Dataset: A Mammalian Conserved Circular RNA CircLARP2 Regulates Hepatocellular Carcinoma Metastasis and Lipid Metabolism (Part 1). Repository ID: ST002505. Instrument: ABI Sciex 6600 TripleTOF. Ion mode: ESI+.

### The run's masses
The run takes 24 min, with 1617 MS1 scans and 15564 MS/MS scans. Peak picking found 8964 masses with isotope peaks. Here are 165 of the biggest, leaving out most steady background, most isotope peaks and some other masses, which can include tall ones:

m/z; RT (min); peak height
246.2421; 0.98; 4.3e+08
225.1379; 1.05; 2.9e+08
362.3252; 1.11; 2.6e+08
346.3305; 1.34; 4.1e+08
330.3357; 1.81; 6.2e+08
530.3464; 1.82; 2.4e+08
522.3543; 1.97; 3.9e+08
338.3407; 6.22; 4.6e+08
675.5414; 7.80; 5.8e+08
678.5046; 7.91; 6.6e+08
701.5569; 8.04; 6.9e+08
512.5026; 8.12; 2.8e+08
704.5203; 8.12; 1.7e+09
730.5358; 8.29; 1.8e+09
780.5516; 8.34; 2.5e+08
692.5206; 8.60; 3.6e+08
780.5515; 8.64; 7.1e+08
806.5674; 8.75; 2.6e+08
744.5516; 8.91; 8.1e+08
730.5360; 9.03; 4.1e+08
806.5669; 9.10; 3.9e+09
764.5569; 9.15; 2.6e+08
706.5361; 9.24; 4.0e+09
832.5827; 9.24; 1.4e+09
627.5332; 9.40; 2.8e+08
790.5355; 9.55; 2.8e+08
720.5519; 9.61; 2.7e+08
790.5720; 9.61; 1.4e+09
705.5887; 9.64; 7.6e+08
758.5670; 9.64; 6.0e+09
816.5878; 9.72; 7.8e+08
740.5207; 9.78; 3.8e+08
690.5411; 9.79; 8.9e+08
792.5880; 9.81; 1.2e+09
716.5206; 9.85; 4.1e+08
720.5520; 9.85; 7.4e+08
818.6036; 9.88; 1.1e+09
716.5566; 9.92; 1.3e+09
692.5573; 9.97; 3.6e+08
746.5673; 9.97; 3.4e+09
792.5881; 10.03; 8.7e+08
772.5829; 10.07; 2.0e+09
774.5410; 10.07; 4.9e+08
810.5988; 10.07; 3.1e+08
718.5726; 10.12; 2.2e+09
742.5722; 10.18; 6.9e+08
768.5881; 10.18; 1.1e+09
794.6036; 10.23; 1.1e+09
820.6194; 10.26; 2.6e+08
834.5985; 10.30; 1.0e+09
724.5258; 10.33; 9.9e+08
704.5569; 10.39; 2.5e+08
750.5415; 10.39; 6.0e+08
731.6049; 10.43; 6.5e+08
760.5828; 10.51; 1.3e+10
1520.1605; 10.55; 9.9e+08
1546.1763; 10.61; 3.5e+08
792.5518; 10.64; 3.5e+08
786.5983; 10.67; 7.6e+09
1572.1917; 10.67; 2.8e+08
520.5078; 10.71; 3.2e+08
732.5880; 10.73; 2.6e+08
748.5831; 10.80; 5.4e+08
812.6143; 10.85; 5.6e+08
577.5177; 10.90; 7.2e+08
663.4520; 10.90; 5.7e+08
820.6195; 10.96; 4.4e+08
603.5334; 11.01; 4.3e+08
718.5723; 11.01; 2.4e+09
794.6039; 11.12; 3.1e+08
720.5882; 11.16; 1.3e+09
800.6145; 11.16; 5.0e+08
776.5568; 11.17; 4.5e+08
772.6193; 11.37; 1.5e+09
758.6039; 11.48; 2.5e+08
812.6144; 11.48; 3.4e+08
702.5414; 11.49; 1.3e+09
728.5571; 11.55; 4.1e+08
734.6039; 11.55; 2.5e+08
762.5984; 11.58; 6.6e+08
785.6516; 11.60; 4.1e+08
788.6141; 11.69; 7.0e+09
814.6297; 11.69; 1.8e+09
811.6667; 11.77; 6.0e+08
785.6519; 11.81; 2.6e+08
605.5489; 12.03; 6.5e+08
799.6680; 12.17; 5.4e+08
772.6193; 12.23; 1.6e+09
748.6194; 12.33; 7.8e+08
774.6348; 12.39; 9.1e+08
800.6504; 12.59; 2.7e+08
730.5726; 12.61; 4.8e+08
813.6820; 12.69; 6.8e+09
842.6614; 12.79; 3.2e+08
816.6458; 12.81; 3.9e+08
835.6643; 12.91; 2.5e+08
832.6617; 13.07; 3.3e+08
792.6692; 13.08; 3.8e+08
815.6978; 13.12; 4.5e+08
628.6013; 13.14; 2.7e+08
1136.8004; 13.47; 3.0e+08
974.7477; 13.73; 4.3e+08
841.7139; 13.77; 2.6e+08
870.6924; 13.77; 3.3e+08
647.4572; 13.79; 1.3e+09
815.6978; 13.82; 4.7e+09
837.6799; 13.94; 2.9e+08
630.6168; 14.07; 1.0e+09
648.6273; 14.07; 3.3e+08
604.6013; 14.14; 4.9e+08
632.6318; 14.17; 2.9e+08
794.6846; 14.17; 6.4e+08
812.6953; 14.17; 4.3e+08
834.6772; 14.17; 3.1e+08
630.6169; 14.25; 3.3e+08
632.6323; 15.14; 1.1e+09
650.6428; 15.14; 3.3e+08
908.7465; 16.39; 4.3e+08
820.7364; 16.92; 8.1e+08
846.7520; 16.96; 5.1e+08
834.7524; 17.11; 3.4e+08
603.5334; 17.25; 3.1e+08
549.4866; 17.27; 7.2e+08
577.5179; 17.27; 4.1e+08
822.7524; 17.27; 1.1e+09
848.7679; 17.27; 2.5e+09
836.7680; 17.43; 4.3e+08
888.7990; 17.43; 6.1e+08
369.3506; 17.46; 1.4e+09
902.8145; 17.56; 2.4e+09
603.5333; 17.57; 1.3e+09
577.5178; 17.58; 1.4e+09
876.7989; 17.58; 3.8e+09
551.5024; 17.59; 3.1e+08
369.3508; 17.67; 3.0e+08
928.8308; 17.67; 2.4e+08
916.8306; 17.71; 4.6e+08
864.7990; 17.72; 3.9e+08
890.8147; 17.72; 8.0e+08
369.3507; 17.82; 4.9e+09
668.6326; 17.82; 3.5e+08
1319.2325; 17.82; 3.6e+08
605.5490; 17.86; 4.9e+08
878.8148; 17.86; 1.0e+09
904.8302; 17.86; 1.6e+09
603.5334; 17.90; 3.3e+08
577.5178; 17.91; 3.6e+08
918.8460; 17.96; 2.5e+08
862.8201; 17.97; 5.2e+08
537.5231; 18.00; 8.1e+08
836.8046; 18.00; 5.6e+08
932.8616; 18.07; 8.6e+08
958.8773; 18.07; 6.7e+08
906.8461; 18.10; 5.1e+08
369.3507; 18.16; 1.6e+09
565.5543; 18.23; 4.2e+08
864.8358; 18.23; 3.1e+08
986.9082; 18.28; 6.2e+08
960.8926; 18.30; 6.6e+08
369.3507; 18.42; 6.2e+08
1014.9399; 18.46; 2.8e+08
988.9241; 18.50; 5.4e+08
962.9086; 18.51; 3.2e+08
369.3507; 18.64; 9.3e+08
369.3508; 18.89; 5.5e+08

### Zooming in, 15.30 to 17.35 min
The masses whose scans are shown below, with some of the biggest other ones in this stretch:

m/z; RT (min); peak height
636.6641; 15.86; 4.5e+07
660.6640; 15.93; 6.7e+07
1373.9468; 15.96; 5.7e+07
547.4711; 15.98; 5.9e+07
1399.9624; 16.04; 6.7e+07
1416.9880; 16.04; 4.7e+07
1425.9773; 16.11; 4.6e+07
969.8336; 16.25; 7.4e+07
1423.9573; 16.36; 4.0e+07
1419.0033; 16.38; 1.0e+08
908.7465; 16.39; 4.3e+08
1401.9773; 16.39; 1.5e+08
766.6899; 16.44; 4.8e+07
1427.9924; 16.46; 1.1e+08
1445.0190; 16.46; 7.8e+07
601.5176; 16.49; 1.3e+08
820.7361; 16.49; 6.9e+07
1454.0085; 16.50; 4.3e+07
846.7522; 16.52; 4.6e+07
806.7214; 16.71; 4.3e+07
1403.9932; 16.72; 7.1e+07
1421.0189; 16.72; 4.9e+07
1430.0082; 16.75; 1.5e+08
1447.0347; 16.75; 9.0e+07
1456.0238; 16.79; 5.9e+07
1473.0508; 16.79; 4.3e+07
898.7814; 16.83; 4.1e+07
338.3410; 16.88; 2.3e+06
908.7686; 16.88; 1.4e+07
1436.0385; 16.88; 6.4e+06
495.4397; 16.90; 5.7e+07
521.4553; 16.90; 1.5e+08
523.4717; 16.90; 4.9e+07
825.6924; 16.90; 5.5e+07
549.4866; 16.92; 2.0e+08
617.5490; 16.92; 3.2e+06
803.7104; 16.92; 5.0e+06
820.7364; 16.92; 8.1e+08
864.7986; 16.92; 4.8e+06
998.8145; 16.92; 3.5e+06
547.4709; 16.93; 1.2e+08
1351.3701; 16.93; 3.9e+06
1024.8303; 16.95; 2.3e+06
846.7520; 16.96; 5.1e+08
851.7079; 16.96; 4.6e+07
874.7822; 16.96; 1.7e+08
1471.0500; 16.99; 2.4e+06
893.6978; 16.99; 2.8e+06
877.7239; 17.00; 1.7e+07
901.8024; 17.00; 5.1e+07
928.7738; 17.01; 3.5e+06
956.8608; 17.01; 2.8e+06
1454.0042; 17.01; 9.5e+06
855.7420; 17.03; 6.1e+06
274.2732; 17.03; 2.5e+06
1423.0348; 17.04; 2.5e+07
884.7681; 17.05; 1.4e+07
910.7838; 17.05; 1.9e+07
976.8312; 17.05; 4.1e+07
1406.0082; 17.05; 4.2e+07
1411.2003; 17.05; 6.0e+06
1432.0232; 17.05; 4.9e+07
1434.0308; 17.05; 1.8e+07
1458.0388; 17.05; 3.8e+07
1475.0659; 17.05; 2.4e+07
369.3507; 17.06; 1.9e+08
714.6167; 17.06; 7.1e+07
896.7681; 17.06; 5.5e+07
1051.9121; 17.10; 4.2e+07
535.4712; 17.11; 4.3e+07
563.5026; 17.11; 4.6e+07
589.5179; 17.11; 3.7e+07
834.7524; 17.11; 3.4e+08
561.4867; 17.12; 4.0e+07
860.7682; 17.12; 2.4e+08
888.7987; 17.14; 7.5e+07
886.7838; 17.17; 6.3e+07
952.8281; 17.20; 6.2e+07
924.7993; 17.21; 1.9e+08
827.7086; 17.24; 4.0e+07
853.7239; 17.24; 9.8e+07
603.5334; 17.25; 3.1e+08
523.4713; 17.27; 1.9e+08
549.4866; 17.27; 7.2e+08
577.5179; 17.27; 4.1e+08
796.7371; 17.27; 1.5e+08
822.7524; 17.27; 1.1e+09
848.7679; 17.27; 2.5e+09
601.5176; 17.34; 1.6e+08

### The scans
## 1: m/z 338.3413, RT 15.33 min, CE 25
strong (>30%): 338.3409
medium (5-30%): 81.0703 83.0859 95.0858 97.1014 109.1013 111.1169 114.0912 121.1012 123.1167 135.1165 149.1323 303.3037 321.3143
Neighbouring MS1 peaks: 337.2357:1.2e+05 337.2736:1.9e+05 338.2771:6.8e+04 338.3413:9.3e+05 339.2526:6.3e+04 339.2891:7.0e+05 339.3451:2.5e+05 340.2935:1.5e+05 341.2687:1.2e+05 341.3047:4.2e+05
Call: The ion is C22H44NO+. Possibly formed in the source.
Fragment ions: 338.3409 = precursor; 149.1323 = C11H17+; 135.1165 = C10H15+; 123.1167 = C9H15+; 121.1012 = C9H13+; 114.0912 = C6H12NO+; 111.1169 = C8H15+; 109.1013 = C8H13+; 97.1014 = C7H13+; 95.0858 = C7H11+; 83.0859 = C6H11+; 81.0703 = C6H9+

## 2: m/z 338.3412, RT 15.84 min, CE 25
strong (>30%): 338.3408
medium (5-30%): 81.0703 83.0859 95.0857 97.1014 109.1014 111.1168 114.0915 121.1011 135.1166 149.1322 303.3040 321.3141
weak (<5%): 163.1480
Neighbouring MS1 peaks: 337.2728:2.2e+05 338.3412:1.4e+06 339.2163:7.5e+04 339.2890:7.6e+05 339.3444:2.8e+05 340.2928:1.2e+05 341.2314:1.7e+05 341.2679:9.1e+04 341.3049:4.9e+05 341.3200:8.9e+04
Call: The ion is C22H44NO+.
Fragment ions: 338.3408 = precursor; 303.3040 = C22H39+ loss of H2O + NH3; 163.1480 = C12H19+; 149.1322 = C11H17+; 135.1166 = C10H15+; 121.1011 = C9H13+; 114.0915 = C6H12NO+; 111.1168 = C8H15+; 109.1014 = C8H13+; 97.1014 = C7H13+; 95.0857 = C7H11+; 83.0859 = C6H11+; 81.0703 = C6H9+

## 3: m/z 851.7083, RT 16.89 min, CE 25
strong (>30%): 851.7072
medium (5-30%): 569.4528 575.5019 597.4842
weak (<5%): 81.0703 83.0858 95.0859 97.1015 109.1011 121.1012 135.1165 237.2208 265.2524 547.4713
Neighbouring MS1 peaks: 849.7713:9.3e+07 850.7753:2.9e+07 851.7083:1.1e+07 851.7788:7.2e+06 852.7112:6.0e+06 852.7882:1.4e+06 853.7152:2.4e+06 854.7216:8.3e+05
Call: C53H96NaO6+; most likely C53H96O6 as [M+Na]+. No structure assigned. Class: Glycerolipids.
Fragment ions: 851.7072 = precursor; 597.4842 = C37H66NaO4+; 575.5019 = C35H68NaO4+; 569.4528 = C35H62NaO4+; 265.2524 = C18H33O+; 237.2208 = C16H29O+; 135.1165 = C10H15+; 121.1012 = C9H13+; 109.1011 = C8H13+; 97.1015 = C7H13+; 95.0859 = C7H11+; 83.0858 = C6H11+; 81.0703 = C6H9+

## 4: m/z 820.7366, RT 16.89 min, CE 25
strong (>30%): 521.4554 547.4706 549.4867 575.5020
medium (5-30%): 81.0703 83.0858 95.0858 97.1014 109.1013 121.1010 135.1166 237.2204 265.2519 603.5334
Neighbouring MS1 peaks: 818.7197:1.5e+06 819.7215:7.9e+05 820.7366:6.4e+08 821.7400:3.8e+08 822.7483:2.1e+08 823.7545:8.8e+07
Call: [M+NH4]+ of TG 48:2, C51H94O6 (rule-based lipid annotation).
Fragment ions: 603.5334 = C39H71O4+; 575.5020 = C37H67O4+; 549.4867 = C35H65O4+; 521.4554 = C33H61O4+; 265.2519 = C18H33O+; 135.1166 = C10H15+; 121.1010 = C9H13+; 109.1013 = C8H13+; 97.1014 = C7H13+; 95.0858 = C7H11+; 83.0858 = C6H11+; 81.0703 = C6H9+

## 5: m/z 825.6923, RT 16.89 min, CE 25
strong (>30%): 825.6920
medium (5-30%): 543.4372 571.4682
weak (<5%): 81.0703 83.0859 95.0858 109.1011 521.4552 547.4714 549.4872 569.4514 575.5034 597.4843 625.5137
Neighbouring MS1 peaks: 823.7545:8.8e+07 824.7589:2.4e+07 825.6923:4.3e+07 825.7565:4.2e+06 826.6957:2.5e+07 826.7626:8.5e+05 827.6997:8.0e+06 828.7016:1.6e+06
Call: Elutes with scan 4, and the two masses fit one molecule, C51H94O6, as [M+NH4]+ there and [M+Na]+ here. The ion is then C51H94NaO6+.
Fragment ions: 825.6920 = precursor; 597.4843 = C37H66NaO4+; 543.4372 = C33H60NaO4+; 109.1011 = C8H13+; 95.0858 = C7H11+; 83.0859 = C6H11+; 81.0703 = C6H9+

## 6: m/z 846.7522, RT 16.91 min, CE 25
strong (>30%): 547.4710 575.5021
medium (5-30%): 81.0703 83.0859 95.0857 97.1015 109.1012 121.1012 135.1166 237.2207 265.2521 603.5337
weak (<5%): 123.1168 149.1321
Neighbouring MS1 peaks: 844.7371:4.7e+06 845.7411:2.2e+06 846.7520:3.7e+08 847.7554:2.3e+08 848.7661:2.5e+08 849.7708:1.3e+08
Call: Elutes with scan 3, and together they fit one molecule, C53H96O6, as [M+Na]+ there and [M+NH4]+ here. Level 3: TG 50:3 | C53H96O6 | [M+NH4]+.
Fragment ions: 603.5337 = C39H71O4+; 575.5021 = C37H67O4+; 547.4710 = C35H63O4+; 265.2521 = C18H33O+; 237.2207 = C16H29O+; 149.1321 = C11H17+; 135.1166 = C10H15+; 123.1168 = C9H15+; 121.1012 = C9H13+; 109.1012 = C8H13+; 97.1015 = C7H13+; 95.0857 = C7H11+; 83.0859 = C6H11+; 81.0703 = C6H9+

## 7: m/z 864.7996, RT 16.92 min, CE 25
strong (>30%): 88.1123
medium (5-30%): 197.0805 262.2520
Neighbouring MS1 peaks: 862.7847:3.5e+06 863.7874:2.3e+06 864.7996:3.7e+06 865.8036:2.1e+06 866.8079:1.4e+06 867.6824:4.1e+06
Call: The ion is C54H106NO6+. Class: Glycerolipids.
Fragment ions: 197.0805 = C10H13O4+

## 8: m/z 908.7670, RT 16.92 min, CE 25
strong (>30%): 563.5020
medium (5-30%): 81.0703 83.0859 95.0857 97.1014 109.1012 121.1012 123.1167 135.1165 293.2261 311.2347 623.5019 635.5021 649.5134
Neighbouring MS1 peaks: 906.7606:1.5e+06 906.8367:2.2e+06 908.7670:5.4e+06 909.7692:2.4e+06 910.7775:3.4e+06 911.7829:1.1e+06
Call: Lipid: TG 55:7 (C58H98O6, [M+NH4]+).
Fragment ions: 635.5021 = C42H67O4+; 623.5019 = C41H67O4+; 563.5020 = C36H67O4+; 293.2261 = C22H29+; 135.1165 = C10H15+; 123.1167 = C9H15+; 121.1012 = C9H13+; 109.1012 = C8H13+; 97.1014 = C7H13+; 95.0857 = C7H11+; 83.0859 = C6H11+; 81.0703 = C6H9+

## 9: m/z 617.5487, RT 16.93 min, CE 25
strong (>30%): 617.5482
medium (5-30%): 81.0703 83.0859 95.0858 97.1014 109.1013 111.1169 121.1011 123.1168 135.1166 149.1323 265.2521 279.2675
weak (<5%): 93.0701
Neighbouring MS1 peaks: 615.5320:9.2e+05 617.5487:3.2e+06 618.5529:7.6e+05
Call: The ion is C40H73O4+.
Fragment ions: 617.5482 = precursor; 279.2675 = C19H35O+; 265.2521 = C18H33O+; 149.1323 = C11H17+; 135.1166 = C10H15+; 123.1168 = C9H15+; 121.1011 = C9H13+; 111.1169 = C8H15+; 109.1013 = C8H13+; 97.1014 = C7H13+; 95.0858 = C7H11+; 93.0701 = C7H9+; 83.0859 = C6H11+; 81.0703 = C6H9+

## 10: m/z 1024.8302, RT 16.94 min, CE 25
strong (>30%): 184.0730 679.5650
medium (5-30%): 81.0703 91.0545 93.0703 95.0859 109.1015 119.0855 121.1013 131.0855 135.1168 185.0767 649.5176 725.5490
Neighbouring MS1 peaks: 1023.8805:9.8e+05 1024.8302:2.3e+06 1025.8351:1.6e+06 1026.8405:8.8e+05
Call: Best formula C67H106O6 as [M+NH4]+; not identified further.
Fragment ions: 725.5490 = C49H73O4+; 679.5650 = C45H75O4+; 649.5176 = C43H69O4+; 135.1168 = C10H15+; 131.0855 = C10H11+; 121.1013 = C9H13+; 119.0855 = C9H11+; 109.1015 = C8H13+; 95.0859 = C7H11+; 93.0703 = C7H9+; 91.0545 = C7H7+; 81.0703 = C6H9+

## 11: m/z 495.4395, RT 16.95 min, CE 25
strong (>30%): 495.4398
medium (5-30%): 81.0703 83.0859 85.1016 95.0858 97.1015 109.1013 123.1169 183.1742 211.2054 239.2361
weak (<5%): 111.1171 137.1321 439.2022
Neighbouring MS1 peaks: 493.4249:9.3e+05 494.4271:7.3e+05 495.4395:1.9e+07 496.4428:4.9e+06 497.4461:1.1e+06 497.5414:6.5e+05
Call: Tentative composition C31H59O4+.
Fragment ions: 495.4398 = precursor; 211.2054 = C14H27O+; 183.1742 = C12H23O+; 137.1321 = C10H17+; 123.1169 = C9H15+; 111.1171 = C8H15+; 109.1013 = C8H13+; 97.1015 = C7H13+; 95.0858 = C7H11+; 85.1016 = C6H13+; 83.0859 = C6H11+; 81.0703 = C6H9+

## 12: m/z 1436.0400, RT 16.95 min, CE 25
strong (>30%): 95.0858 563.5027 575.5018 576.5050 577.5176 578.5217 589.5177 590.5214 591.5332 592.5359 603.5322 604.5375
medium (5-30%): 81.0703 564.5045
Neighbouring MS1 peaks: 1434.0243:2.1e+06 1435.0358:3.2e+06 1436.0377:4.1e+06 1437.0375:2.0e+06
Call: Fragments with one fitting formula: 95.0858 C7H11+, 81.0703 C6H9+.

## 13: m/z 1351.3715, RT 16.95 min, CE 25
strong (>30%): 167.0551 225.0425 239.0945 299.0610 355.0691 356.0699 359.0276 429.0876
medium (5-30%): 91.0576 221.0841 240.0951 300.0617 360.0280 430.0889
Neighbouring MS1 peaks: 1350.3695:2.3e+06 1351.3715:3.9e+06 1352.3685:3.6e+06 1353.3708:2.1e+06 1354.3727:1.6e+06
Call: Reads as siloxane background ion.

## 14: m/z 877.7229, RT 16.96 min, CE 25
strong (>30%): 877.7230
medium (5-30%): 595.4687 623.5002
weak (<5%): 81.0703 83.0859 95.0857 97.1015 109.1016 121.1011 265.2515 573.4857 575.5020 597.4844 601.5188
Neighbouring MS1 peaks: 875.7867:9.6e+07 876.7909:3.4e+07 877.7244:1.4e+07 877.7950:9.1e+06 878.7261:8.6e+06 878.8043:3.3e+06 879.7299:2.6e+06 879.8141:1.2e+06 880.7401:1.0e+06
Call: C55H98NaO6+; most likely C55H98O6 as [M+Na]+. No structure assigned.
Fragment ions: 877.7230 = precursor; 623.5002 = C39H68NaO4+; 597.4844 = C37H66NaO4+; 595.4687 = C37H64NaO4+; 573.4857 = C35H66NaO4+; 121.1011 = C9H13+; 109.1016 = C8H13+; 97.1015 = C7H13+; 95.0857 = C7H11+; 83.0859 = C6H11+; 81.0703 = C6H9+

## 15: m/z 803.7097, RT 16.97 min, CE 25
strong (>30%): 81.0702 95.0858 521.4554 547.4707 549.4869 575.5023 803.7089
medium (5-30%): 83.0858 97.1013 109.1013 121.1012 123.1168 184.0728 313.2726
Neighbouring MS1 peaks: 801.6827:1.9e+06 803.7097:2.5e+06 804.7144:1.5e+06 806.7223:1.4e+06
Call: Elutes with scan 4, and the two masses fit one molecule, C51H94O6, as [M+NH4]+ there and [M+H]+ here. The ion is then C51H95O6+.
Fragment ions: 803.7089 = precursor; 575.5023 = C37H67O4+; 549.4869 = C35H65O4+; 521.4554 = C33H61O4+; 123.1168 = C9H15+; 121.1012 = C9H13+; 109.1013 = C8H13+; 97.1013 = C7H13+; 95.0858 = C7H11+; 83.0858 = C6H11+; 81.0702 = C6H9+

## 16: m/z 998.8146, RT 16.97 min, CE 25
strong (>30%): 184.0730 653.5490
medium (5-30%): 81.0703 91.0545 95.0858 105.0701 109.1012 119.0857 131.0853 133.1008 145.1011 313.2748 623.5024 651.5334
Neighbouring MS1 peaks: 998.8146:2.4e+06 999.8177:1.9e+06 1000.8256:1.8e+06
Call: Fragments with one fitting formula: 145.1011 C11H13+, 133.1008 C10H13+, 131.0853 C10H11+, 119.0857 C9H11+, 109.1012 C8H13+, 105.0701 C8H9+, 95.0858 C7H11+, 91.0545 C7H7+, 81.0703 C6H9+.

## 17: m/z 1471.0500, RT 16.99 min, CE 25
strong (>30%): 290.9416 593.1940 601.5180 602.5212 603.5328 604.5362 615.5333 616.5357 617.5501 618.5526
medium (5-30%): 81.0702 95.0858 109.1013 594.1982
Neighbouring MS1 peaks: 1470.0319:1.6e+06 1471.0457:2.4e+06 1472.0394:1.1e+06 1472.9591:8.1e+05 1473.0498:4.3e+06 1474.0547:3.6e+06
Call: Fragments with one fitting formula: 109.1013 C8H13+, 95.0858 C7H11+, 81.0702 C6H9+.

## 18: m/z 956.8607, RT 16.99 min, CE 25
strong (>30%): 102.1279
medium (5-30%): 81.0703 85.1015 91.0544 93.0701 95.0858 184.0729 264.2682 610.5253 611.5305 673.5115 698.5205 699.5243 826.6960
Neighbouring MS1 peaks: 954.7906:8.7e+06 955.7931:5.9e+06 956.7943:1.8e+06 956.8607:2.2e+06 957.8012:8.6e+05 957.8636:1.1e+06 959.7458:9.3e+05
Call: Tentative composition C61H114NO6+.
Fragment ions: 264.2682 = C18H34N+; 95.0858 = C7H11+; 93.0701 = C7H9+; 91.0544 = C7H7+; 85.1015 = C6H13+; 81.0703 = C6H9+

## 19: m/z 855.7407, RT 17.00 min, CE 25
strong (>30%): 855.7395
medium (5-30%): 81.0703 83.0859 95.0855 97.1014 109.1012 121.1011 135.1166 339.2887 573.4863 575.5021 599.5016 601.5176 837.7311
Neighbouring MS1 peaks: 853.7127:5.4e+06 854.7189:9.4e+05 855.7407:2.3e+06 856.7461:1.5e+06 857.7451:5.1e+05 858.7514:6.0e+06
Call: Elutes with scan 14, and together they fit one molecule, C55H98O6, as [M+Na]+ there and [M+H]+ here. So this ion is probably C55H99O6+.
Fragment ions: 855.7395 = precursor; 837.7311 = C55H97O5+ loss of H2O; 601.5176 = C39H69O4+; 575.5021 = C37H67O4+; 339.2887 = C21H39O3+; 135.1166 = C10H15+; 121.1011 = C9H13+; 109.1012 = C8H13+; 97.1014 = C7H13+; 95.0855 = C7H11+; 83.0859 = C6H11+; 81.0703 = C6H9+

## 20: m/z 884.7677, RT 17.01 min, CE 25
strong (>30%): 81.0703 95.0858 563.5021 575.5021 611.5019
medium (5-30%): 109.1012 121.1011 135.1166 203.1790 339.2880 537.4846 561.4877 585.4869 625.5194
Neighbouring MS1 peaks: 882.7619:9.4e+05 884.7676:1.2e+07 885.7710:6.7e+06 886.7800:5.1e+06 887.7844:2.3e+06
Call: triacylglycerol; TG 53:5; C56H98O6; [M+NH4]+. Sum composition; the individual chains are not resolved.
Fragment ions: 625.5194 = C41H69O4+; 611.5019 = C40H67O4+; 585.4869 = C38H65O4+; 575.5021 = C37H67O4+; 563.5021 = C36H67O4+; 561.4877 = C36H65O4+; 203.1790 = C15H23+; 135.1166 = C10H15+; 121.1011 = C9H13+; 109.1012 = C8H13+; 95.0858 = C7H11+; 81.0703 = C6H9+

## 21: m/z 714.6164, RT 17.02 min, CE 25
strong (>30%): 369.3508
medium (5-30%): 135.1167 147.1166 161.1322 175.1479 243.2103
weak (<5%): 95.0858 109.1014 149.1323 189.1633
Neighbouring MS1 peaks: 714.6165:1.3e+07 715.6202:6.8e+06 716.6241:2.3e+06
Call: [M+NH4]+ of CE 22:6, C49H76O2 (rule-based lipid annotation).
Fragment ions: 369.3508 = C27H45+; 243.2103 = C18H27+; 189.1633 = C14H21+; 175.1479 = C13H19+; 161.1322 = C12H17+; 149.1323 = C11H17+; 147.1166 = C11H15+; 135.1167 = C10H15+; 109.1014 = C8H13+; 95.0858 = C7H11+

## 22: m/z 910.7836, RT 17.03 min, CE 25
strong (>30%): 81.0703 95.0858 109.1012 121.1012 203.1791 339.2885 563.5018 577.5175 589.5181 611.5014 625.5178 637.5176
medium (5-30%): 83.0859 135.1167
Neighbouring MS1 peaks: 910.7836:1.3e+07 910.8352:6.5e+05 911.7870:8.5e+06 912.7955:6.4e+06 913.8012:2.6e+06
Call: triacylglycerol; TG 55:6; C58H100O6; [M+NH4]+. Sum composition; the individual chains are not resolved.
Fragment ions: 637.5176 = C42H69O4+; 625.5178 = C41H69O4+; 589.5181 = C38H69O4+; 203.1791 = C15H23+; 135.1167 = C10H15+; 121.1012 = C9H13+; 109.1012 = C8H13+; 95.0858 = C7H11+; 83.0859 = C6H11+; 81.0703 = C6H9+

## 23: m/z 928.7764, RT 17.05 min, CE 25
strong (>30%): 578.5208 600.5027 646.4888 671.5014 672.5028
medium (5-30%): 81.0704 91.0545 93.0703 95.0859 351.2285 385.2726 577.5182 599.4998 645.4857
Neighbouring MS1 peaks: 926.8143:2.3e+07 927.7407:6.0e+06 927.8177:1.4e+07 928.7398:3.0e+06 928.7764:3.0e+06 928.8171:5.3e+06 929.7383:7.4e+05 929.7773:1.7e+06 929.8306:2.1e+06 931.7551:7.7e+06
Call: Fragments with one fitting formula: 95.0859 C7H11+, 93.0703 C7H9+, 91.0545 C7H7+, 81.0704 C6H9+. The spectrum may be mixed.

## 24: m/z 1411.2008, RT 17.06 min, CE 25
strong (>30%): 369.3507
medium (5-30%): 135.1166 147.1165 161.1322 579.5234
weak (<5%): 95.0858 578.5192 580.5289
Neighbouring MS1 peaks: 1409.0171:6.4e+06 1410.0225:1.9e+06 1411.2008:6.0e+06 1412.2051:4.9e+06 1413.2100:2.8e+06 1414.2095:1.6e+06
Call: Comes out with scan 21, and the two masses fit one molecule, C49H76O2, as [M+NH4]+ there and [2M+NH4]+ here. Likely the lipid CE 22:6 (C49H76O2, [2M+NH4]+). Another ion of the same compound would help confirm this.
Fragment ions: 369.3507 = C27H45+; 161.1322 = C12H17+; 147.1165 = C11H15+; 135.1166 = C10H15+; 95.0858 = C7H11+

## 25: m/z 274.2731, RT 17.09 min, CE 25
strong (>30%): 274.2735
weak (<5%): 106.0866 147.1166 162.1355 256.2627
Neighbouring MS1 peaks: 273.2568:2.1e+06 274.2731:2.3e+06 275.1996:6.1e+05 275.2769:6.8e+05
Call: The ion is C16H36NO2+.

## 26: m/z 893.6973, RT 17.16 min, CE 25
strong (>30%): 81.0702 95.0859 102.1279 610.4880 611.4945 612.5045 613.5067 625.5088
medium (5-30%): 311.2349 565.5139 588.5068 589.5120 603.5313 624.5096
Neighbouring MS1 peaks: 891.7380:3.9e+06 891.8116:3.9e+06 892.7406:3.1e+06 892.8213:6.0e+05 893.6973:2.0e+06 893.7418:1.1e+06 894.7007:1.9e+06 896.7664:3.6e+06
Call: Appears at about the same time as scan 14, and together they fit one molecule, C55H98O6, as [M+Na]+ there and [M+K]+ here. So this ion is probably C55H98KO6+.

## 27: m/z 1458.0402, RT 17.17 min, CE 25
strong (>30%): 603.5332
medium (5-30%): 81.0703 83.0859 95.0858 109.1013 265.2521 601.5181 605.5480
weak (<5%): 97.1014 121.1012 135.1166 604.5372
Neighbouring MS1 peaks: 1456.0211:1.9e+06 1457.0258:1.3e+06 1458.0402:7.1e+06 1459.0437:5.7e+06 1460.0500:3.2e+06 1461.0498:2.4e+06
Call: The ion is C81H151O17P2+. Some main peaks are unassigned, so the spectrum may be mixed.

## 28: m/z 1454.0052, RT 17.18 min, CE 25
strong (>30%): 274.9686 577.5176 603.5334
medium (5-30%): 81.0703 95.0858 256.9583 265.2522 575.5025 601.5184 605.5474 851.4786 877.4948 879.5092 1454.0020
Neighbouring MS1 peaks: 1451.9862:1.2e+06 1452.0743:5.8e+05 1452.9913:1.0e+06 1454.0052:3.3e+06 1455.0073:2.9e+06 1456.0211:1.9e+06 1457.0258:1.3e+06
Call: The ion is C79H148NaO17P2+. Another ion of the same compound would help confirm this. Some main peaks are unassigned, so the spectrum may be mixed.

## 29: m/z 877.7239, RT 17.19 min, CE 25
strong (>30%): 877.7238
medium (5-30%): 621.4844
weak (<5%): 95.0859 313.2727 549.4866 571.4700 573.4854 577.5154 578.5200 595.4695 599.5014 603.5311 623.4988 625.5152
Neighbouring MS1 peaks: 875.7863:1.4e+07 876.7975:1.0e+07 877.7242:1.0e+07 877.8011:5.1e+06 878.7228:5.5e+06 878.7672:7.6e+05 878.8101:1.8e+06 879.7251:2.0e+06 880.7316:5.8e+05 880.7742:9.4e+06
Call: Tentative composition C55H98NaO6+.
Fragment ions: 877.7238 = precursor; 625.5152 = C39H70NaO4+; 621.4844 = C39H66NaO4+; 603.5311 = C37H72NaO4+; 599.5014 = C37H68NaO4+; 595.4695 = C37H64NaO4+; 577.5154 = C35H70NaO4+; 573.4854 = C35H66NaO4+; 571.4700 = C35H64NaO4+; 95.0859 = C7H11+

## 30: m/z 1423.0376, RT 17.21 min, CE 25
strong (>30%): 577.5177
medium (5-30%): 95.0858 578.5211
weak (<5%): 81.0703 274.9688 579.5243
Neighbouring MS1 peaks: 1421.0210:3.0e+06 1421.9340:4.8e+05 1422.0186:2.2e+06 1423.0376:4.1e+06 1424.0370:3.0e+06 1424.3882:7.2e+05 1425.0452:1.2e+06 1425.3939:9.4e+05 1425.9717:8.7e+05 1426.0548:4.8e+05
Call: The ion is C77H150NO17P2+. Some main peaks are unassigned, so the spectrum may be mixed.

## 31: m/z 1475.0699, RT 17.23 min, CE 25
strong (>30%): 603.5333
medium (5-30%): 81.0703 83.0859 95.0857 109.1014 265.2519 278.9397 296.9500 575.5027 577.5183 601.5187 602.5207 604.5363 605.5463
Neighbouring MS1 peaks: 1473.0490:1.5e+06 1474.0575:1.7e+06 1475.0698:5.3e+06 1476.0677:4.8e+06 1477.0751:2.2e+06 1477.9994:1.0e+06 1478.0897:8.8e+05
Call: The ion is C81H154NO17P2+. Some main peaks are unassigned, so the spectrum may be mixed.

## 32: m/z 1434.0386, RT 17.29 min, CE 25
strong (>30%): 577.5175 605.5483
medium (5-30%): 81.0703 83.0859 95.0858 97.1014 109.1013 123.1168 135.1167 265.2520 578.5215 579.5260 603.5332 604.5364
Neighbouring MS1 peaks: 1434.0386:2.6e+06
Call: Fragments with one fitting formula: 135.1167 C10H15+, 123.1168 C9H15+, 109.1013 C8H13+, 97.1014 C7H13+, 95.0858 C7H11+, 83.0859 C6H11+, 81.0703 C6H9+.

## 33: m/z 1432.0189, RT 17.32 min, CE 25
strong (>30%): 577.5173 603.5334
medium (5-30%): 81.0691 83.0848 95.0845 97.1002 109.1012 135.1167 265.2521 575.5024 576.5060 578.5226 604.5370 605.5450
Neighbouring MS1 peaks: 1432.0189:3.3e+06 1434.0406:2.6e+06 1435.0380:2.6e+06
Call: Tentative composition C79H147O17P2+. The selected precursor is its M+2 isotope peak.

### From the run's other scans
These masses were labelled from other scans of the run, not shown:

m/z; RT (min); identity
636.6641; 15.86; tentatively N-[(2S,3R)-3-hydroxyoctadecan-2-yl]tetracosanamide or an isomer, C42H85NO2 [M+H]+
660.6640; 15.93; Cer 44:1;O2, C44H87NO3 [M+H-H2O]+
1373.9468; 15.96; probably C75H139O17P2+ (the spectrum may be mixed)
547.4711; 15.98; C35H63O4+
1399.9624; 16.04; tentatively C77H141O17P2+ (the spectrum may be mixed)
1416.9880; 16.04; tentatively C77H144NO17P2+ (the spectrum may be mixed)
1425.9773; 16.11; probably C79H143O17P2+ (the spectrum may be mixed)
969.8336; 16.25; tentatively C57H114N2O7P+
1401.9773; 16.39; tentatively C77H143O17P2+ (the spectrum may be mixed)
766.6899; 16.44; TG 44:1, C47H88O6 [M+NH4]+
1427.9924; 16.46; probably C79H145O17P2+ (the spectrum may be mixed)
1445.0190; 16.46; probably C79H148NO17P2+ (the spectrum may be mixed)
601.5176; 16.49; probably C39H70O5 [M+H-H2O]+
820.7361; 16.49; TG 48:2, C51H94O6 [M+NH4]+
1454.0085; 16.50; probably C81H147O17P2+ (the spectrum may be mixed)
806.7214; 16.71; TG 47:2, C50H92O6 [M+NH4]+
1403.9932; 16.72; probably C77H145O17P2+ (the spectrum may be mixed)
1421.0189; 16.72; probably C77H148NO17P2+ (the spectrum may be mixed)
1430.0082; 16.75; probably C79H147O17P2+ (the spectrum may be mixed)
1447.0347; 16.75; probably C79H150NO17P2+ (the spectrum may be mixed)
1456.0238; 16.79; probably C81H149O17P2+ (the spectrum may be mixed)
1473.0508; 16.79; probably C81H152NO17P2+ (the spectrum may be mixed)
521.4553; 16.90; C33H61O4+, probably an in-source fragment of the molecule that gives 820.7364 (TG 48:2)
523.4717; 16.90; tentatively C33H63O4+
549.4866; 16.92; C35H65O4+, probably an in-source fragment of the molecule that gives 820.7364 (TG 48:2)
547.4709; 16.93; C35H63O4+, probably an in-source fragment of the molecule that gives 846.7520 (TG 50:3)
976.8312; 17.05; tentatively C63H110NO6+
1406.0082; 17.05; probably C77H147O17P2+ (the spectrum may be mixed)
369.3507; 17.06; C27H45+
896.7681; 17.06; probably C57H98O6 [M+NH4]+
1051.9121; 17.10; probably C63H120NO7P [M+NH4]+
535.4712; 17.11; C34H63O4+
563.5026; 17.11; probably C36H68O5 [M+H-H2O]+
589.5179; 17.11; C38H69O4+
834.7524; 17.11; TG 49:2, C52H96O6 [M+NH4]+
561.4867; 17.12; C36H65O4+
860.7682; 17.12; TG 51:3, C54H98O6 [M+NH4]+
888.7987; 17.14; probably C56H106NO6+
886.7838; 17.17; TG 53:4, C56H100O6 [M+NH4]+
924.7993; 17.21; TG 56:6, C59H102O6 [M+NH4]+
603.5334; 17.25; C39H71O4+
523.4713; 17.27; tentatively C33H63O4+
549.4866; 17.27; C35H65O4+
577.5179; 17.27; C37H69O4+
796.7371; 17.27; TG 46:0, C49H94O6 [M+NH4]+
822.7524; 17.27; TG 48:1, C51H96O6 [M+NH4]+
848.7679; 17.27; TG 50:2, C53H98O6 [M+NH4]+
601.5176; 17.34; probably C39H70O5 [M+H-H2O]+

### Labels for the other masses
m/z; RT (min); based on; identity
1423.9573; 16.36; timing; probably [M+Na]+ of the molecule that gives 1401.9773 (tentatively C77H142O17P2)
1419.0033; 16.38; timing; probably [M+NH4]+ of the molecule that gives 1401.9773 (tentatively C77H142O17P2)
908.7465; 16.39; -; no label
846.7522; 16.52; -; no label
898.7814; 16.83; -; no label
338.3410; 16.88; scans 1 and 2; C22H44NO+
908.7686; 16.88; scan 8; TG 55:7, C58H98O6 [M+NH4]+
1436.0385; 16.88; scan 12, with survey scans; probably an isotope peak of 1435.0342
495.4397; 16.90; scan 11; tentatively C31H59O4+
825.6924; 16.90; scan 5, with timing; probably [M+Na]+ of the molecule that gives 820.7364 (TG 48:2)
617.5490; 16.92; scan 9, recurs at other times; C40H73O4+ (perhaps background, or a peak's tail)
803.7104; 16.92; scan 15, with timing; probably [M+H]+ of the molecule that gives 820.7364 (TG 48:2)
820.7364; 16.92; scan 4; TG 48:2, C51H94O6 [M+NH4]+
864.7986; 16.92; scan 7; C54H106NO6+
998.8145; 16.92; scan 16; no label
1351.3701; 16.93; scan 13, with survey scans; probably an isotope peak of 1350.3694
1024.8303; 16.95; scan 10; probably C67H106O6 [M+NH4]+
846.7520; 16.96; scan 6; TG 50:3, C53H96O6 [M+NH4]+
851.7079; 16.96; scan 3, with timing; probably [M+Na]+ of the molecule that gives 846.7520 (TG 50:3)
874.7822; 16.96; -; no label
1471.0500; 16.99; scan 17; no label
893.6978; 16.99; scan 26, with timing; probably [M+K]+ of the molecule that gives 877.7239 (C55H98O6)
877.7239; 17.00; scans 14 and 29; probably C55H98O6 [M+Na]+
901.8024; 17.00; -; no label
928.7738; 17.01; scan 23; no label
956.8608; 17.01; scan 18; tentatively C61H114NO6+
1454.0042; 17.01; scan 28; probably C79H148NaO17P2+ (the spectrum may be mixed)
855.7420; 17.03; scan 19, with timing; probably [M+H]+ of the molecule that gives 877.7239 (C55H98O6)
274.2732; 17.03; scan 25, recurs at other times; probably C16H36NO2+ (perhaps background, or a peak's tail)
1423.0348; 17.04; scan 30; probably C77H150NO17P2+ (the spectrum may be mixed)
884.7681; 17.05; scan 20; TG 53:5, C56H98O6 [M+NH4]+
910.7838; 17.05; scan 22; TG 55:6, C58H100O6 [M+NH4]+
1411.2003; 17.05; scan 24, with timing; probably [2M+NH4]+ of the molecule that gives 714.6167 (CE 22:6)
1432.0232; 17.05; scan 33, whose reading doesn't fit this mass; no label
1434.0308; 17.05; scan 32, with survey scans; probably an isotope peak of 1432.0232
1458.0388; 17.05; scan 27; probably C81H151O17P2+ (the spectrum may be mixed)
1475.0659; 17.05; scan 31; probably C81H154NO17P2+ (the spectrum may be mixed)
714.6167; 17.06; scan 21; CE 22:6, C49H76O2 [M+NH4]+
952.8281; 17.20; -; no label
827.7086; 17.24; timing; probably [M+Na]+ of the molecule that gives 822.7524 (TG 48:1)
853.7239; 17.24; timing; probably [M+Na]+ of the molecule that gives 848.7679 (TG 50:2)

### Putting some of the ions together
- At 16.39 min, 3 masses probably come from one molecule, C77H142O17P2: 1401.9773 [M+H]+, 1423.9573 [M+Na]+ and 1419.0033 [M+NH4]+.
- At 16.92 min, 5 masses probably come from one molecule, TG 48:2 (C51H94O6): 820.7364 [M+NH4]+, 803.7104 [M+H]+, 825.6924 [M+Na]+, 521.4553 fragment and 549.4866 fragment.
- At 16.96 min, 3 masses probably come from one molecule, TG 50:3 (C53H96O6): 846.7520 [M+NH4]+, 851.7079 [M+Na]+ and 547.4709 fragment.
- At 17.00 min, 3 masses probably come from one molecule, C55H98O6: 877.7239 [M+Na]+, 855.7420 [M+H]+ and 893.6978 [M+K]+.
- At 17.06 min, 2 masses probably come from one molecule, CE 22:6 (C49H76O2): 714.6167 [M+NH4]+ and 1411.2003 [2M+NH4]+.
- At 17.27 min, 2 masses probably come from one molecule, TG 50:2 (C53H98O6): 848.7679 [M+NH4]+ and 853.7239 [M+Na]+.
- At 17.27 min, 2 masses probably come from one molecule, TG 48:1 (C51H96O6): 822.7524 [M+NH4]+ and 827.7086 [M+Na]+.